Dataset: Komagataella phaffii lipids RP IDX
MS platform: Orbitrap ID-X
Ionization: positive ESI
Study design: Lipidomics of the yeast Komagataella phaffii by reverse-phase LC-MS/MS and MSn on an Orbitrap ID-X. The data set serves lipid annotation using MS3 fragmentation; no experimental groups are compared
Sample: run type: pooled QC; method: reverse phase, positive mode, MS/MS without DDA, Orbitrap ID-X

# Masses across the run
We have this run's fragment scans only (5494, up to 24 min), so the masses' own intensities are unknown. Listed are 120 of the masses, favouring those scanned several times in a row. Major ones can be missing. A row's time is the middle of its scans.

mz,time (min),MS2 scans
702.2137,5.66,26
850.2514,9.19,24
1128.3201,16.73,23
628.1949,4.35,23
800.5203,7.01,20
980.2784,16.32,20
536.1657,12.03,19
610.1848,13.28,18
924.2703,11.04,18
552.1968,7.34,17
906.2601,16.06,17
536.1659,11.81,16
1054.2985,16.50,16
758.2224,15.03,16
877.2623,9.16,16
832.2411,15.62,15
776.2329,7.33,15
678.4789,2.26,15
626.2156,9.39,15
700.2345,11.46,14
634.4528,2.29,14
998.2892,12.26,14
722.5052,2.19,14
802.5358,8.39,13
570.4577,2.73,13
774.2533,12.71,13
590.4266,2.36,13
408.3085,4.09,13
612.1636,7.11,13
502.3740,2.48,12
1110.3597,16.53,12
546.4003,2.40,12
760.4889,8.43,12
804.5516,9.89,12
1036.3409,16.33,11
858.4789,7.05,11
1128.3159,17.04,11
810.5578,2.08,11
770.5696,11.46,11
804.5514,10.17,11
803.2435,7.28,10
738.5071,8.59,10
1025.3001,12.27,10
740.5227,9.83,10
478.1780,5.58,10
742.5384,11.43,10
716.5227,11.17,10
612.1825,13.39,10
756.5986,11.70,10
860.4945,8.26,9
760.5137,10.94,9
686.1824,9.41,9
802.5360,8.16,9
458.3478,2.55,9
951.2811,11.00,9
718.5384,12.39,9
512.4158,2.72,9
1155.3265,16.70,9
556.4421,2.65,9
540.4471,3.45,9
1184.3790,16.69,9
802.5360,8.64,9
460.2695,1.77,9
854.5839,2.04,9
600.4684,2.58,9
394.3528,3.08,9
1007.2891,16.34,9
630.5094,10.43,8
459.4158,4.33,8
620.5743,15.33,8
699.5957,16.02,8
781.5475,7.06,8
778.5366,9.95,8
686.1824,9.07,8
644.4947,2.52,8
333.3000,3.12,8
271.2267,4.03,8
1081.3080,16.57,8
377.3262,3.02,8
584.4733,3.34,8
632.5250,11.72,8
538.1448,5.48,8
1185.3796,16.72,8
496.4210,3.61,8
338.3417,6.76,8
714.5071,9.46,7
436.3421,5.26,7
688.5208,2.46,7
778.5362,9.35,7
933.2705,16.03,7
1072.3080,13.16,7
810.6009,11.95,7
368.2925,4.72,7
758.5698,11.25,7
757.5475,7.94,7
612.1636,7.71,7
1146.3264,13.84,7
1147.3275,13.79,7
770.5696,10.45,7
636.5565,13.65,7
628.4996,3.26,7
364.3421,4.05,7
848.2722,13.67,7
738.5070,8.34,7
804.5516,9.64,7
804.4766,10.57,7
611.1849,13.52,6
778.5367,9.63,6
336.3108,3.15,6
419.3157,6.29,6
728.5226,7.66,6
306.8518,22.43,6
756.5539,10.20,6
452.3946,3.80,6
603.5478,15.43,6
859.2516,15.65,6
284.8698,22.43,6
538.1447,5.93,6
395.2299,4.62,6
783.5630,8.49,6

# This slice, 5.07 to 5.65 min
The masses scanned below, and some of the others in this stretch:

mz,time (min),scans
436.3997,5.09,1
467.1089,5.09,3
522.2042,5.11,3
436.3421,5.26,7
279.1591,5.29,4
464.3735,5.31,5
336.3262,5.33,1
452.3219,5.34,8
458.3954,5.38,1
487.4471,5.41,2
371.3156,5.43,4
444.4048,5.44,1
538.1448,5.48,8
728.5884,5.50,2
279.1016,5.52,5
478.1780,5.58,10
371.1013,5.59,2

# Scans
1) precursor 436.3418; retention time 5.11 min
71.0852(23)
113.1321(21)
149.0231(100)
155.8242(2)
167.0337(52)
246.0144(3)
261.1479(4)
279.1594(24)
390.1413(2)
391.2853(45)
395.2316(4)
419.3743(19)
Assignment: C26H46NO4+; most likely C26H42O4 as [M+NH4]+. No structure assigned. (p = 0.92).
Peak formulas, by exact mass: m/z 279.1594 C16H23O4+ (C10H23N lost) | m/z 167.0337 C8H7O4+ | m/z 149.0231 C8H5O3+ | m/z 113.1321 C8H17+ | m/z 71.0852 C5H11+

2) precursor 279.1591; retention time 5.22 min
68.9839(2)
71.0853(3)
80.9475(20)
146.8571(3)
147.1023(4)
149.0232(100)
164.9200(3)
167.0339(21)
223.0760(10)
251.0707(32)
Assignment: C16H23O4+; most likely C16H22O4 as [M+H]+. No structure assigned. This scan alone may not settle the call. (p = 0.86).
Peak formulas, by exact mass: m/z 167.0339 C8H7O4+ (C8H16 lost) | m/z 149.0232 C8H5O3+ (C8H18O lost)

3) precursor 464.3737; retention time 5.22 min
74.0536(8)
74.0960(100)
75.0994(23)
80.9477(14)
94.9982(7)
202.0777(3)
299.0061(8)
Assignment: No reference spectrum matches. Candidate ion formulas, none certain: C28H50NO4+, score 0.37. Low-mass fragments fit 74.0960 C4H12N+.

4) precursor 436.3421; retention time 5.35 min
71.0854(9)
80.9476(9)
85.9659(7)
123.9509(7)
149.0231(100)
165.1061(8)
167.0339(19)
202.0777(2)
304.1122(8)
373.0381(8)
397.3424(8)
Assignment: Ion formula probably C26H46NO4+. This scan alone may not settle the call. (p = 0.85).
Peak formulas, by exact mass: m/z 167.0339 C8H7O4+ | m/z 149.0231 C8H5O3+ | m/z 71.0854 C5H11+
Possible structures for C26H42O4 [M+NH4]+ (probability): Dinonyl phthalate, CCCCCCCCCOC(=O)c1ccccc1C(=O)OCCCCCCCCC: 0.11 | 2-octadecoxycarbonylbenzoic acid, CCCCCCCCCCCCCCCCCCOC(=O)c1ccccc1C(=O)O: 0.03 | Octyl decyl phthalate, CCCCCCCCCCOC(=O)c1ccccc1C(=O)OCCCCCCCC: 0.03 | other: 0.83

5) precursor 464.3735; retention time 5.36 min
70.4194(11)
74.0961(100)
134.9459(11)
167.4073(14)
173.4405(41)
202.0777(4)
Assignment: Ion formula probably C28H50NO4+. (p = 0.52).
Peak formulas, by exact mass: m/z 74.0961 C4H12N+

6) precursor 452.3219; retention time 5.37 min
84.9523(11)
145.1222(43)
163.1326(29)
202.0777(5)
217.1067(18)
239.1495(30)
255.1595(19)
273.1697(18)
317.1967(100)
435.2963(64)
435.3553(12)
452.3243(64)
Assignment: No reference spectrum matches. Formula: undetermined. Low-mass fragments fit 163.1326 C8H19O3+, 145.1222 C8H17O2+.

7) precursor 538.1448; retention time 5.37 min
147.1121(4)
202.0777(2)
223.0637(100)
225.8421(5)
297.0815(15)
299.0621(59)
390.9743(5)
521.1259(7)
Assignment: Likely siloxane background ion. (p = 0.95)

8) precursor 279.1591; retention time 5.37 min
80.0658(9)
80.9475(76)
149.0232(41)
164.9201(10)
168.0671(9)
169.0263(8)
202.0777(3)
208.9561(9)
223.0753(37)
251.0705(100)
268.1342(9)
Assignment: The ion is C16H23O4+. This scan alone may not settle the call. Much of the strong signal is not assigned to this ion.

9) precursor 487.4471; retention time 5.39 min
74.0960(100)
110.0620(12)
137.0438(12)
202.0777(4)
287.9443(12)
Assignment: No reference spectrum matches. Candidate ion formulas, none certain: C28H59N2O4+, score 0.28. Low-mass fragments fit 74.0960 C4H12N+.

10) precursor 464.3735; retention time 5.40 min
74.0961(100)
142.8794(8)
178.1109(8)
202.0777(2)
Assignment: Ion formula probably C28H50NO4+. (p = 0.52).
Peak formulas, by exact mass: m/z 74.0961 C4H12N+

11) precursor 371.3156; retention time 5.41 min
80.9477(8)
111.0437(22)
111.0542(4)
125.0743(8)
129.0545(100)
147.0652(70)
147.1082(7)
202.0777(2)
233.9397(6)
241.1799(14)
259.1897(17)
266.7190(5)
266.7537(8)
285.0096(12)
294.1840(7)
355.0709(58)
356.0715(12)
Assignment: Likely siloxane background ion. This scan alone may not settle the call. (p = 0.93)

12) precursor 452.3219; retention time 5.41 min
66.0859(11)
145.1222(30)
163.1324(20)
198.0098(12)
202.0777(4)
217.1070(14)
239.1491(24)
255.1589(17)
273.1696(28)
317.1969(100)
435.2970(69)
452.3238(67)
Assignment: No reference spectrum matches. Formula: undetermined. Low-mass fragments fit 163.1324 C8H19O3+, 145.1222 C8H17O2+.

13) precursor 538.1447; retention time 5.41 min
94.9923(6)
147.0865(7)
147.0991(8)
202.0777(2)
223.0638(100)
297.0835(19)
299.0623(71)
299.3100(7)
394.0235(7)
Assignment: Likely siloxane background ion. (p = 0.95)

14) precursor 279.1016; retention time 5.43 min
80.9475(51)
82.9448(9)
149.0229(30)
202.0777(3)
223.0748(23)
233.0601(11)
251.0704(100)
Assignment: Ion formula probably C18H15O3+. (p = 0.67).
Peak formulas, by exact mass: m/z 251.0704 C16H11O3+ (C2H4 lost) | m/z 233.0601 C16H9O2+ (C2H6O lost) | m/z 223.0748 C15H11O2+ (C3H4O lost) | m/z 149.0229 C8H5O3+ (C10H10 lost)

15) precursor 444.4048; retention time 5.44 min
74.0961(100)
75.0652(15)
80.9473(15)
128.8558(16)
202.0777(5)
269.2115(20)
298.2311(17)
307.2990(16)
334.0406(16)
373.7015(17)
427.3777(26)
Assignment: Ion formula probably C26H54NO4+.

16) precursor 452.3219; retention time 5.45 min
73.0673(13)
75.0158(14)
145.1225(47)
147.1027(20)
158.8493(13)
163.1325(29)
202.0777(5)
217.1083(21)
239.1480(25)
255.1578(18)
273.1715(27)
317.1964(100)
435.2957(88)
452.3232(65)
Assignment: Ion formula probably C22H46NO8+.

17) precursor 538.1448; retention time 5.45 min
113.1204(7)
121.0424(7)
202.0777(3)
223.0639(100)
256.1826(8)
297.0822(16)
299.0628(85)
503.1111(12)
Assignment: Likely siloxane background ion. (p = 0.95)

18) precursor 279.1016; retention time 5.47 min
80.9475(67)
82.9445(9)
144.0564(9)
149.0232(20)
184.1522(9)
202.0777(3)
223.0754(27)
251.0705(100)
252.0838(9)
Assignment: Ion formula probably C18H15O3+. (p = 0.67).
Peak formulas, by exact mass: m/z 251.0705 C16H11O3+ (C2H4 lost) | m/z 223.0754 C15H11O2+ (C3H4O lost) | m/z 149.0232 C8H5O3+ (C10H10 lost)

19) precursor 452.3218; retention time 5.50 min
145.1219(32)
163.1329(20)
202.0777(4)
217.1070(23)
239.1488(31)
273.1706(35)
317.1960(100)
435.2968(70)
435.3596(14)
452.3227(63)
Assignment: Ion formula probably C22H46NO8+.

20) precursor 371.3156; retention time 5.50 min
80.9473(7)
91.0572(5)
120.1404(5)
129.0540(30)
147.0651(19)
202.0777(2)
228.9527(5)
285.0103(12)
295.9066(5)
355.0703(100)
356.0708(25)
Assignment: Likely siloxane background ion. (p = 0.95)

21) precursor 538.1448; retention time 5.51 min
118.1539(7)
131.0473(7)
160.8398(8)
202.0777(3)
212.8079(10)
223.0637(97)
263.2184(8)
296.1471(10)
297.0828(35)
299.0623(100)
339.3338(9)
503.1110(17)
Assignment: Likely siloxane background ion. (p = 0.95)

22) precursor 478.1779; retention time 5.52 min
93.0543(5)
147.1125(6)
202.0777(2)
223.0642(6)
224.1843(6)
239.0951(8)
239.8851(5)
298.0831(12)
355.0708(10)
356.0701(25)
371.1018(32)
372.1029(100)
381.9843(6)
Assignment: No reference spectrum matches. Formula: undetermined. Low-mass fragments fit 147.1125 C6H15N2O2+, 93.0543 C3H9O3+.

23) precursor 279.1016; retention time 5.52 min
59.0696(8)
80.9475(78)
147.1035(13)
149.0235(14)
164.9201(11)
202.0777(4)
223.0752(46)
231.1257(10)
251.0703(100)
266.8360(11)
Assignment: Ion formula probably C18H15O3+. (p = 0.67).
Peak formulas, by exact mass: m/z 251.0703 C16H11O3+ (C2H4 lost) | m/z 223.0752 C15H11O2+ (C3H4O lost) | m/z 149.0235 C8H5O3+ (C10H10 lost)

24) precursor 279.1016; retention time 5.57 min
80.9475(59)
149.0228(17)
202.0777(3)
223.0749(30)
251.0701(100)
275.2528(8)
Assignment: Ion formula probably C18H15O3+. (p = 0.67).
Peak formulas, by exact mass: m/z 251.0701 C16H11O3+ (C2H4 lost) | m/z 223.0749 C15H11O2+ (C3H4O lost) | m/z 149.0228 C8H5O3+ (C10H10 lost)

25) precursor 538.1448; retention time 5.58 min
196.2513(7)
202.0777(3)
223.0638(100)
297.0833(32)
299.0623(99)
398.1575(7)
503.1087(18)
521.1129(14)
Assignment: Likely siloxane background ion. (p = 0.95)

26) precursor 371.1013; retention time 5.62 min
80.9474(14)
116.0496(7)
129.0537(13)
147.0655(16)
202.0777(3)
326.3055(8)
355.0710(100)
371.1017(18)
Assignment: Likely siloxane background ion. This scan alone may not settle the call. (p = 0.93)

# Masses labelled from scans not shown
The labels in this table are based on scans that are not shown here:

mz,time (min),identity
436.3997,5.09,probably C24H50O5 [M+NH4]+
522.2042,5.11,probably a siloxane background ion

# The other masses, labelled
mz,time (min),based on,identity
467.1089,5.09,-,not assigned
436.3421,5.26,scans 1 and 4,probably C26H42O4 [M+NH4]+
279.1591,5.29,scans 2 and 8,probably C16H22O4 [M+H]+
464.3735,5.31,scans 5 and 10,tentatively C28H50NO4+
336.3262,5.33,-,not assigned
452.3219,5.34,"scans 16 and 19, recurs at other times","tentatively C22H46NO8+ (perhaps background, or a peak's tail)"
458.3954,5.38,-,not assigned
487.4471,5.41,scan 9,not assigned
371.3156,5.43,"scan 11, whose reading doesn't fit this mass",not assigned
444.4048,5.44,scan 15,tentatively C26H54NO4+
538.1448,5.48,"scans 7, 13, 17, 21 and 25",probably a siloxane background ion
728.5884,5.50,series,"probably a PEG-type polymer or detergent, one of a series with steps of C2H4O"
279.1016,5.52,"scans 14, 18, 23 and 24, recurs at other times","tentatively C18H15O3+ (perhaps background, or a peak's tail)"
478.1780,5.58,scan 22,not assigned
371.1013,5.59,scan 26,probably a siloxane background ion